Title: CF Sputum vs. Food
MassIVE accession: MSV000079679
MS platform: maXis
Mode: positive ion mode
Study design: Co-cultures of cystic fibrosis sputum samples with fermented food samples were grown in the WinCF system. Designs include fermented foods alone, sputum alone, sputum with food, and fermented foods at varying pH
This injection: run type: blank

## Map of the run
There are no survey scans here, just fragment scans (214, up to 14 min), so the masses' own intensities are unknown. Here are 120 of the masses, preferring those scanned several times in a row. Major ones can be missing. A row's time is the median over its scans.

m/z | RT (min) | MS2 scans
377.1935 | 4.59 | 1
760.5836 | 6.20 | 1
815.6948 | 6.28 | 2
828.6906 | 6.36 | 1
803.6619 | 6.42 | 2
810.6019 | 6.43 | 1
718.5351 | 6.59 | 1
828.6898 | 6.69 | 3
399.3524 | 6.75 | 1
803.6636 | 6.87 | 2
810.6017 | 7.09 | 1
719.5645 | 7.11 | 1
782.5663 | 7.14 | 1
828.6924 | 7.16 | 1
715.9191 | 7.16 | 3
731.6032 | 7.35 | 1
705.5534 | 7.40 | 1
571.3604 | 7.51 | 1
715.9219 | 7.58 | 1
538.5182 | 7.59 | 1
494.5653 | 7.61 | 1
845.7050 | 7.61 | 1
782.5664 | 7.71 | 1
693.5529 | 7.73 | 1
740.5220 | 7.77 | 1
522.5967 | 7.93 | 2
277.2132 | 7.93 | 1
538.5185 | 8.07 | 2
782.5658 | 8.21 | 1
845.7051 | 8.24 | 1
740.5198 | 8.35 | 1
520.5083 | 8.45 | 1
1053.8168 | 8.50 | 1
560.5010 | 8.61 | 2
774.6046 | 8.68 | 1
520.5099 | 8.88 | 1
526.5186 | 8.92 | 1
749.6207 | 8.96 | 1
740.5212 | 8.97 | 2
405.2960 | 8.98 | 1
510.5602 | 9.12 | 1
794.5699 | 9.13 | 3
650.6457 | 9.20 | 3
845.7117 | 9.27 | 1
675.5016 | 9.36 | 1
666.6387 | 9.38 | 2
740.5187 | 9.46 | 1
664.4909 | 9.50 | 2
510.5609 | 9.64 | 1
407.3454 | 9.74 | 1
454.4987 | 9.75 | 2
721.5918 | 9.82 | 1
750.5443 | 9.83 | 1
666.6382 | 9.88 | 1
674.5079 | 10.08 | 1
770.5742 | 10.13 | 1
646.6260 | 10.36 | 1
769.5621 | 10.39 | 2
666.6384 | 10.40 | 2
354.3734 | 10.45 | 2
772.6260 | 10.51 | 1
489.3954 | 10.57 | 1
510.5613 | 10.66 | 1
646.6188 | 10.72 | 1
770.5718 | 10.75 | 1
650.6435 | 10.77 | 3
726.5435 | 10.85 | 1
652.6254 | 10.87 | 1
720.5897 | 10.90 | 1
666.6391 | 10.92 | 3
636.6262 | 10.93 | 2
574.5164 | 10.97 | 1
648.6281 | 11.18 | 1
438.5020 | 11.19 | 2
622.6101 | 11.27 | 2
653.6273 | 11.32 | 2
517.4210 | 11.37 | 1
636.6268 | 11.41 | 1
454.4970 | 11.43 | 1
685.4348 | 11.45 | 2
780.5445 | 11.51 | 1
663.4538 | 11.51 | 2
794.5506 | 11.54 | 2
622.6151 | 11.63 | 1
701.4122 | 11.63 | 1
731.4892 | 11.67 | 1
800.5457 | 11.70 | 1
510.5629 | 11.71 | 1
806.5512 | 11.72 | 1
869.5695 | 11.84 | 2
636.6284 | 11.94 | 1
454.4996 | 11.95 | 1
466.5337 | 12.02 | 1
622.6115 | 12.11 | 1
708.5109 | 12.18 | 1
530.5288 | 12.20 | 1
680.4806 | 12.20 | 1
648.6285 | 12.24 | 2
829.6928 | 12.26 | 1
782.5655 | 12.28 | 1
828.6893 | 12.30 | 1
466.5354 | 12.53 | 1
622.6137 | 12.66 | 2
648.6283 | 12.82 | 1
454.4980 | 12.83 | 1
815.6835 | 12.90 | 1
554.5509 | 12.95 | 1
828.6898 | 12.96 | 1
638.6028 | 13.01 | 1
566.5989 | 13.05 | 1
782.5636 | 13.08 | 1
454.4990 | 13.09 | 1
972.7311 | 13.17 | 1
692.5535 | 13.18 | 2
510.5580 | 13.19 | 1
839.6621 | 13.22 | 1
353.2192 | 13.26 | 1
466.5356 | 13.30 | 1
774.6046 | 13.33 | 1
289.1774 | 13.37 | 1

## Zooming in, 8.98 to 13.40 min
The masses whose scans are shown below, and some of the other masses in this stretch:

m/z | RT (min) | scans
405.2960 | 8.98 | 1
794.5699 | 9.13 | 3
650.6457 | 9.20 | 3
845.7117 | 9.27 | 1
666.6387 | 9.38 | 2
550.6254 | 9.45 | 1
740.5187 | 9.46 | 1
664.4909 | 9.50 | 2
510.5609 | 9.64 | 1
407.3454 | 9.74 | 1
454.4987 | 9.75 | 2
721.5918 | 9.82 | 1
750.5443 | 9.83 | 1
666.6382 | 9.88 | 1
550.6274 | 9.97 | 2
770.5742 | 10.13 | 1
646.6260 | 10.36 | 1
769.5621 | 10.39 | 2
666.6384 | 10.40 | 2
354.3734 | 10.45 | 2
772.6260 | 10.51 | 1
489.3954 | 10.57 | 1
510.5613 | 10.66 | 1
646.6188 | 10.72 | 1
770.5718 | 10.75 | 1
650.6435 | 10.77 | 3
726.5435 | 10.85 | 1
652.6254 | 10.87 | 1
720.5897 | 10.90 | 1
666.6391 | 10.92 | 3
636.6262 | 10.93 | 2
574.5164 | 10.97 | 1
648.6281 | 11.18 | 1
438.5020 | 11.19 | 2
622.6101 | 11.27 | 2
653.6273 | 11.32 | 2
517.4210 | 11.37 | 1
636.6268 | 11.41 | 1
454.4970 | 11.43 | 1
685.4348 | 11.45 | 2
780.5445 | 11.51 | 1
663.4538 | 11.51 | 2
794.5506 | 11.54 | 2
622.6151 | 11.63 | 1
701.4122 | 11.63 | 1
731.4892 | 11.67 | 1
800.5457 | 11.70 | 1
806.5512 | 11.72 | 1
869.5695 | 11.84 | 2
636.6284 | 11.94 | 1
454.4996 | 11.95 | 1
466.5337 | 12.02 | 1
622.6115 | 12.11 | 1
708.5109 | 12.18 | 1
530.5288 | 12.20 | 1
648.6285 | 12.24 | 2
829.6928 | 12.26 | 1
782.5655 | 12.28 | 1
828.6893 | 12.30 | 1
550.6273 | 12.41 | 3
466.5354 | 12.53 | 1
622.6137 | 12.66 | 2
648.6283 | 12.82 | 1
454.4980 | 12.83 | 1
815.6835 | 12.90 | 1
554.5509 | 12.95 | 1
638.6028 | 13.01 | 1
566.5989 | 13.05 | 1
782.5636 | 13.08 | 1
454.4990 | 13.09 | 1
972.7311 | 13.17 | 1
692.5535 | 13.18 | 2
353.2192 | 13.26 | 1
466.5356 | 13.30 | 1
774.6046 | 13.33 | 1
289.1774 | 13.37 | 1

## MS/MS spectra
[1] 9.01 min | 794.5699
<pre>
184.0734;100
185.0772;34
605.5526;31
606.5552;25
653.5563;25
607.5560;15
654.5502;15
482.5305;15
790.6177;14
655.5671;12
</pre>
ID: Best ion formula, uncertain: C45H81NO8P+. Confidence 0.84. Class: Glycerophospholipids.
Peaks:
  m/z 482.5305 C32H68NO+
  m/z 605.5526 C39H73O4+ (C6H8NO4P lost)
  m/z 655.5671 C43H75O4+ (C2H6NO4P lost)

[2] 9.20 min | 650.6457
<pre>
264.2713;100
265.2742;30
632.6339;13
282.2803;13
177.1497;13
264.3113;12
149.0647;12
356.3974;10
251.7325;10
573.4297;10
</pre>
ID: The ion is C42H84NO3+. Much of the strong signal is not assigned to this ion.

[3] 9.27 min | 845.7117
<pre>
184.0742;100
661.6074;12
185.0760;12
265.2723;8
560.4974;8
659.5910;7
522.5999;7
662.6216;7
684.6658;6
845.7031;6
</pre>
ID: Best ion formula, uncertain: C48H98N2O7P+. Confidence 0.83. Class: Glycerophospholipids.
Peaks:
  m/z 522.5999 C36H76N+
  m/z 684.6658 C46H86NO2+
  m/z 845.7031 C48H98N2O7P+ precursor

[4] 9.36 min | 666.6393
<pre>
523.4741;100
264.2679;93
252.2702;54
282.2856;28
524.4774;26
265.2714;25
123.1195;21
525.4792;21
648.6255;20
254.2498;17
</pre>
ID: Tentatively the lipid Cer 42:1;O3 (C42H83NO4, [M+H]+).

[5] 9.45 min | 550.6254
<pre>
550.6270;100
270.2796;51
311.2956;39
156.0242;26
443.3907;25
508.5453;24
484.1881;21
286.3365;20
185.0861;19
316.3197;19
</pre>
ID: No confident formula. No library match.

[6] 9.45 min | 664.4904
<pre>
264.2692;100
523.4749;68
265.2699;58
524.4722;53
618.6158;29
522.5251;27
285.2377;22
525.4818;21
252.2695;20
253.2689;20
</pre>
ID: PE 30:0, C35H70NO8P, [M+H]+; phosphatidylethanolamine by its class-specific fragments.
Peaks:
  m/z 252.2695 C17H34N+
  m/z 522.5251 C34H68NO2+ (CH3O6P lost)
  m/z 523.4749 C33H63O4+ (C2H8NO4P lost)

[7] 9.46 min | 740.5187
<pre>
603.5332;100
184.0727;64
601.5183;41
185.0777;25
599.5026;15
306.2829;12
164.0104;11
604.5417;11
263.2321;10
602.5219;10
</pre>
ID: Formula only (level 4): ion C41H75NO8P+; adduct uncertain.
Peaks:
  m/z 164.0104 C4H7NO4P+
  m/z 599.5026 C39H67O4+ (C2H8NO4P lost)
  m/z 601.5183 C39H69O4+ (C2H6NO4P lost)
  m/z 603.5332 C39H71O4+ (C2H4NO4P lost)

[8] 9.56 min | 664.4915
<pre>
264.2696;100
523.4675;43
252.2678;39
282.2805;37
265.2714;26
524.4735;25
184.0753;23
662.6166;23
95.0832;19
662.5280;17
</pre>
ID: Best ion formula, uncertain: C35H71NO8P+.

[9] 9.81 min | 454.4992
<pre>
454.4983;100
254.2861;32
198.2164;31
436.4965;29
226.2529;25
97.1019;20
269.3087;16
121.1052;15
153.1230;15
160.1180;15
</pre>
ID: Best ion formula, uncertain: C30H64NO+. A better scan would help confirm this. Much of the strong signal is not assigned to this ion.

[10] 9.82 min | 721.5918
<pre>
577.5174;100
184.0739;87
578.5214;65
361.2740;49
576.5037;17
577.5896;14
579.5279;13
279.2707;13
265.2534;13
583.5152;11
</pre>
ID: No confident formula. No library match.

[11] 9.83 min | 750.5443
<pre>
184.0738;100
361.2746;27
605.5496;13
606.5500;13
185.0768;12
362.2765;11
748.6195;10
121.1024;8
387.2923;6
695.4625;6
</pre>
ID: Best ion formula, uncertain: C43H77NO7P+. Confidence 0.81. Class: Glycerophospholipids.
Peaks:
  m/z 361.2746 C23H37O3+
  m/z 605.5496 C39H73O4+ (C4H4NO3P lost)

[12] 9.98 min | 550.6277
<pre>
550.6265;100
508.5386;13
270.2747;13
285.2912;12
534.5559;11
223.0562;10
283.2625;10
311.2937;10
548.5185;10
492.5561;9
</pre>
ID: Best ion formula, uncertain: C38H80N+.

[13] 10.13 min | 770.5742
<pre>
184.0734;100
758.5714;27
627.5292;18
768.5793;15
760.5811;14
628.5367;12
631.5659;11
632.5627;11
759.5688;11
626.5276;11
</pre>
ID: Best ion formula, uncertain: C43H81NO8P+. A better scan would help confirm this. Confidence 0.72.
Peaks:
  m/z 626.5276 C37H73NO4P+ (C6H8O4 lost)
  m/z 631.5659 C41H75O4+ (C2H6NO4P lost)
  m/z 632.5627 C40H74NO4+ (C3H7O4P lost)

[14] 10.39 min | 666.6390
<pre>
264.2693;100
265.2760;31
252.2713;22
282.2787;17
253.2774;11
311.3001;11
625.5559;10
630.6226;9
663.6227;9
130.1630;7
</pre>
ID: Likely the lipid Cer 42:1;O3 (C42H83NO4, [M+H]+). Confidence 0.74.
Peaks:
  m/z 282.2787 C18H36NO+
  m/z 630.6226 C42H80NO2+ (2 H2O lost)

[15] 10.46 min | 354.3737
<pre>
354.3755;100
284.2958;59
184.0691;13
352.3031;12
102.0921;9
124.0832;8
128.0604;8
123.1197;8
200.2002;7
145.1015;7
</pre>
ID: Ion C23H48NO+, likely [M+H]+ of C23H47NO; structure open.

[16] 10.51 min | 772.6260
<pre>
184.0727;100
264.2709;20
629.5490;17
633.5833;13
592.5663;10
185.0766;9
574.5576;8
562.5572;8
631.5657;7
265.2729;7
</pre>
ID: Lipid: PC O-36:2 (C44H86NO7P, [M+H]+).
Peaks:
  m/z 562.5572 C37H72NO2+
  m/z 574.5576 C38H72NO2+ (C6H15O5P lost)
  m/z 592.5663 C38H74NO3+ (C6H13O4P lost)
  m/z 629.5490 C41H73O4+
  m/z 631.5657 C41H75O4+
  m/z 633.5833 C41H77O4+ (C3H10NO3P lost)

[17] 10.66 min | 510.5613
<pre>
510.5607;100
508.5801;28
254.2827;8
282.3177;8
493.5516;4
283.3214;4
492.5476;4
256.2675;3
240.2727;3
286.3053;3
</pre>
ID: Best ion formula, uncertain: C34H72NO+. A better scan would help confirm this.

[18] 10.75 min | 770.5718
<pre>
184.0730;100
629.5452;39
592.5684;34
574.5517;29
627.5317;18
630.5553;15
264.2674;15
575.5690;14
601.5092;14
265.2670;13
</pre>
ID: Best ion formula, uncertain: C43H81NO8P+. Confidence 0.57. Class: Glycerophospholipids.
Peaks:
  m/z 592.5684 C38H74NO3+ (C5H7O5P lost)

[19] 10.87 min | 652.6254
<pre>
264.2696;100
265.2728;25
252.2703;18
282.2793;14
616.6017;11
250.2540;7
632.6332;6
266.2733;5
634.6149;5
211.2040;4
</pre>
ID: Ion C41H82NO4+, likely [M+H]+ of C41H81NO4; structure open. Confidence 0.92. Class: Sphingolipids.
Peaks:
  m/z 250.2540 C17H32N+
  m/z 252.2703 C17H34N+
  m/z 282.2793 C18H36NO+
  m/z 616.6017 C41H78NO2+ (2 H2O lost)
  m/z 634.6149 C41H80NO3+ (H2O lost)

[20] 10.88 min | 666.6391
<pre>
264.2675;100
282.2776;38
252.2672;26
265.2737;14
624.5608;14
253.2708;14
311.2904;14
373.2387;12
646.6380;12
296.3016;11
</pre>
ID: Best ion formula, uncertain: C42H84NO4+.

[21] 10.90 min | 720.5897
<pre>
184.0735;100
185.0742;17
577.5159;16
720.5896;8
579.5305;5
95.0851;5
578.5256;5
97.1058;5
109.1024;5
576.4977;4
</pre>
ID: Level 3: PC O-32:0 | C40H82NO7P | [M+H]+. Sum composition; the individual chains are not resolved.
Peaks:
  m/z 95.0851 C7H11+
  m/z 578.5256 C33H73NO4P+ (C7H10O3 lost)
  m/z 720.5896 C40H83NO7P+ precursor

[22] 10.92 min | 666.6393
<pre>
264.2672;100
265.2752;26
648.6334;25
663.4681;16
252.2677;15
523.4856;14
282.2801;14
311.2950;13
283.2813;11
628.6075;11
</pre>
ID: The ion is C42H84NO4+.

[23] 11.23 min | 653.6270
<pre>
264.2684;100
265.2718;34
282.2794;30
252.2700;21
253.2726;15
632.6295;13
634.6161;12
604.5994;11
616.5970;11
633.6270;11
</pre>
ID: Tentatively the lipid Cer 41:1;O3 (C41H81NO4, [M+H]+). The selected precursor is its M+1 isotope peak. Confidence 0.68.

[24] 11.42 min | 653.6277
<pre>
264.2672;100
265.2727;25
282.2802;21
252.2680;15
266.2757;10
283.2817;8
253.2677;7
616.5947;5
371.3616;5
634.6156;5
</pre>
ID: Best ion formula, uncertain: C41H82NO4+. The selected precursor is its M+1 isotope peak.

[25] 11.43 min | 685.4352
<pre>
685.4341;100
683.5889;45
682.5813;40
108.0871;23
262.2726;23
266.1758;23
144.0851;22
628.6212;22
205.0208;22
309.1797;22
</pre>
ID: Best ion formula, uncertain: C42H63NaO4P+. Another ion of the same compound would help confirm this.

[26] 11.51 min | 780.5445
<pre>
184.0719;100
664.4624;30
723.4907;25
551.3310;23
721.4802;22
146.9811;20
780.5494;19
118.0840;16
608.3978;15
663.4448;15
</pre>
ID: No confident formula. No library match.

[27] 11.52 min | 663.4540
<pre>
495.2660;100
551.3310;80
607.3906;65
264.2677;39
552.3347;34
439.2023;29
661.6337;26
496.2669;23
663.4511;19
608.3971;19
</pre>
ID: Tentatively Tris(2,4-di-tert-butylphenyl)phosphate, CC(C)(C)c1ccc(OP(=O)(Oc2ccc(C(C)(C)C)cc2C(C)(C)C)Oc2ccc(C(C)(C)C)cc2C(C)(C)C)c(C(C)(C)C)c1 (C42H63O4P, [M+H]+). Confidence 0.63. Class: Organic phosphoric acids and derivatives.
Peaks:
  m/z 439.2023 C26H32O4P+
  m/z 495.2660 C30H40O4P+ (C12H24 lost)
  m/z 551.3310 C34H48O4P+ (C8H16 lost)
  m/z 607.3906 C38H56O4P+ (C4H8 lost)
  m/z 608.3971 C38H57O4P+•
  m/z 663.4511 C42H64O4P+ precursor
Ranked candidates for C42H63O4P [M+H]+:
  Tris(2,4-di-tert-butylphenyl)phosphate, CC(C)(C)c1ccc(OP(=O)(Oc2ccc(C(C)(C)C)cc2C(C)(C)C)Oc2ccc(C(C)(C)C)cc2C(C)(C)C)c(C(C)(C)C)c1, p=63%
  tris(2,6-ditert-butylphenyl) phosphate, CC(C)(C)c1cccc(C(C)(C)C)c1OP(=O)(Oc1c(C(C)(C)C)cccc1C(C)(C)C)Oc1c(C(C)(C)C)cccc1C(C)(C)C, p=5%
  tris(2,5-ditert-butylphenyl) phosphate, CC(C)(C)c1ccc(C(C)(C)C)c(OP(=O)(Oc2cc(C(C)(C)C)ccc2C(C)(C)C)Oc2cc(C(C)(C)C)ccc2C(C)(C)C)c1, p=4%
  other, p=28%

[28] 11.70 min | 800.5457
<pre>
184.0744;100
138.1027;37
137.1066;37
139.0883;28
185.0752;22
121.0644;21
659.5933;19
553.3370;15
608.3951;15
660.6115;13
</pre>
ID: Best ion formula, uncertain: C43H79NO10P+. Confidence 0.58. Class: Glycerophospholipids.
Peaks:
  m/z 121.0644 C8H9O+
  m/z 608.3951 C30H59NO9P+ (C13H20O lost)

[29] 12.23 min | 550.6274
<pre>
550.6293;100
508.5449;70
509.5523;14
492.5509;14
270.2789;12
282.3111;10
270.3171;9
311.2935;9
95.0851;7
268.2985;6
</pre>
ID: Best ion formula, uncertain: C38H80N+. A better scan would help confirm this.

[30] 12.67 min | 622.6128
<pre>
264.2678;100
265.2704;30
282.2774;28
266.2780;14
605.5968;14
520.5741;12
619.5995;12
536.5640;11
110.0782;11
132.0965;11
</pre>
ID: Lipid: Cer 18:1;O2/22:0 (C40H79NO3, [M+H]+).

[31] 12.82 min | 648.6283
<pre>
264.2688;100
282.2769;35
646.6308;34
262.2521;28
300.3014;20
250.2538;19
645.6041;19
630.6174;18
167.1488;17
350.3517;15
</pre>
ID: Ion C42H82NO3+, likely [M+H]+ of C42H81NO3; structure open.

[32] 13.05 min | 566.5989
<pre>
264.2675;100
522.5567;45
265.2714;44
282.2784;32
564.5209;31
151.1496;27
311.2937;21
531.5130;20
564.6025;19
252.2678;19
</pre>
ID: No confident formula. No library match.

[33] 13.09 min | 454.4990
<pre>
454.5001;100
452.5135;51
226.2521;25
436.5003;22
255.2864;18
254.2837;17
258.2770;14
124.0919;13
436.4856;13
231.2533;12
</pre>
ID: Best ion formula, uncertain: C30H64NO+. A better scan would help confirm this. Much of the strong signal is not assigned to this ion.

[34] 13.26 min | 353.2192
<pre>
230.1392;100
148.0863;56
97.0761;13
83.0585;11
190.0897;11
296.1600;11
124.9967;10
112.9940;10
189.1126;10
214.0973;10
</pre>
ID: Fragments with one fitting formula: 97.0761 C5H9N2+. No confident formula. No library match.

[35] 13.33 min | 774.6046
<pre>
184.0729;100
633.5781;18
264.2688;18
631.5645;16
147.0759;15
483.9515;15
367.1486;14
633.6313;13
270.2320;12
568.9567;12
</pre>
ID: Level 4: C43H85NO8P+.
Peaks:
  m/z 631.5645 C41H75O4+

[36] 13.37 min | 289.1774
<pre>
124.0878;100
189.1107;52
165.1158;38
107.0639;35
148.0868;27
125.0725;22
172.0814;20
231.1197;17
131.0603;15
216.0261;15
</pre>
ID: Fragments with one fitting formula: 148.0868 C8H10N3+. No confident formula. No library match.

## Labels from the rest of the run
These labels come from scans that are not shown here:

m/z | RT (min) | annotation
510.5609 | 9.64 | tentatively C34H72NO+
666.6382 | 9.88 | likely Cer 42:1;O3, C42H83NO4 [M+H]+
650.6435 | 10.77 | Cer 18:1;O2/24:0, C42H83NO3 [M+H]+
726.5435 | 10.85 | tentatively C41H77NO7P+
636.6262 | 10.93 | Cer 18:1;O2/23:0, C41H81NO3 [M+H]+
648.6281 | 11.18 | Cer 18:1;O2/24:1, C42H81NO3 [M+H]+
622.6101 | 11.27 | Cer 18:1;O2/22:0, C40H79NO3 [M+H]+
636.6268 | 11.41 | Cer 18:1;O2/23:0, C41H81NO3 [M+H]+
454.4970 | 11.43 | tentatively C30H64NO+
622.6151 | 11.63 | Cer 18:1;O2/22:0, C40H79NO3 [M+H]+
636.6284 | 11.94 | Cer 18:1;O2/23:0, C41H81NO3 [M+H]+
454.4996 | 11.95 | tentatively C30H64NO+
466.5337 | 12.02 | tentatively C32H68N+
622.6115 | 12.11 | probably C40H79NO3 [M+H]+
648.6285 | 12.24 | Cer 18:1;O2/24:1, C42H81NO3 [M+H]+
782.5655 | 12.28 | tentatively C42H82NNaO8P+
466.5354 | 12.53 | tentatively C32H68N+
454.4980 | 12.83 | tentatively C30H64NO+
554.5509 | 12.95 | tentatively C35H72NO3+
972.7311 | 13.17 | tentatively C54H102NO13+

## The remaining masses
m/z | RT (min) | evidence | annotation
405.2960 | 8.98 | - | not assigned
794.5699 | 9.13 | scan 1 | tentatively C45H81NO8P+
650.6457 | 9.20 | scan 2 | probably C42H84NO3+ (the spectrum may be mixed)
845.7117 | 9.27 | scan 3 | tentatively C48H98N2O7P+
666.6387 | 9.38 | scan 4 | tentatively Cer 42:1;O3, C42H83NO4 [M+H]+
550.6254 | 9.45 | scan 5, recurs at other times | not assigned (perhaps background, or a peak's tail)
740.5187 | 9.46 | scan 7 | C41H75NO8P+
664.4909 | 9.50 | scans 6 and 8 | PE 30:0, C35H70NO8P [M+H]+
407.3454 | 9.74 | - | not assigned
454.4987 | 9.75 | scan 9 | tentatively C30H64NO+ (the spectrum may be mixed)
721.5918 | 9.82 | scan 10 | not assigned
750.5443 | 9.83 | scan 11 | tentatively C43H77NO7P+
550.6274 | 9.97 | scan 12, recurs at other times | tentatively C38H80N+ (perhaps background, or a peak's tail)
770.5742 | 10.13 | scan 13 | tentatively C43H81NO8P+
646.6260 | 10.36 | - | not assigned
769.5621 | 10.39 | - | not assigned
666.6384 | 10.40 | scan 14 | likely Cer 42:1;O3, C42H83NO4 [M+H]+
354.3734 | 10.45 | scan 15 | probably C23H47NO [M+H]+
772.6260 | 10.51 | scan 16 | PC O-36:2, C44H86NO7P [M+H]+
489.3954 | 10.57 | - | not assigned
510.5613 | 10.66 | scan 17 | tentatively C34H72NO+
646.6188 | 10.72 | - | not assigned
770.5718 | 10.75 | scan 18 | tentatively C43H81NO8P+
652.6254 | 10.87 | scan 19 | probably C41H81NO4 [M+H]+
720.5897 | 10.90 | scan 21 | PC O-32:0, C40H82NO7P [M+H]+
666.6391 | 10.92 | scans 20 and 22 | tentatively C42H84NO4+
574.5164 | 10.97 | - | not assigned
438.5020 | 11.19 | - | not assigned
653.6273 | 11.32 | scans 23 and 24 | perhaps an isotope peak of C41H82NO4+
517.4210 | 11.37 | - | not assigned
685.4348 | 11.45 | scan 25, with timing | probably [M+Na]+ of the molecule that gives 663.4538 (tentatively Tris(2,4-di-tert-butylphenyl)phosphate), usually a lab contaminant
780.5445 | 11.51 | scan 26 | not assigned
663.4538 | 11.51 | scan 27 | tentatively Tris(2,4-di-tert-butylphenyl)phosphate, C42H63O4P [M+H]+, usually a lab contaminant
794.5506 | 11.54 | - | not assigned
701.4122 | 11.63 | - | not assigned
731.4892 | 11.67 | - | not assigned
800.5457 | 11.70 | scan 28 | tentatively C43H79NO10P+
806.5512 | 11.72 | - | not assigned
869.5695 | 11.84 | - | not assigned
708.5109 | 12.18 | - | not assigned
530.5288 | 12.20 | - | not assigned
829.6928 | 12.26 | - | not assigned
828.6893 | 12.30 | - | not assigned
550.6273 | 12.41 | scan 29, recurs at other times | tentatively C38H80N+ (perhaps background, or a peak's tail)
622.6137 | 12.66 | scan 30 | Cer 18:1;O2/22:0, C40H79NO3 [M+H]+
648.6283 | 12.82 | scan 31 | probably C42H81NO3 [M+H]+
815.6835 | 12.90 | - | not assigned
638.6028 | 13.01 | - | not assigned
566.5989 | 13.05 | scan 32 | not assigned
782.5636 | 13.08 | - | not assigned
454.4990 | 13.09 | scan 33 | tentatively C30H64NO+ (the spectrum may be mixed)
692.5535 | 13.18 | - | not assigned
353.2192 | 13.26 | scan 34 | not assigned
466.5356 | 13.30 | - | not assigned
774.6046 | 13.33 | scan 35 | C43H85NO8P+
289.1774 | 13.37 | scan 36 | not assigned

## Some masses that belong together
- At 11.51 min, 2 masses probably come from one molecule, tentatively Tris(2,4-di-tert-butylphenyl)phosphate (C42H63O4P), usually a lab contaminant: 663.4538 [M+H]+ and 685.4348 [M+Na]+.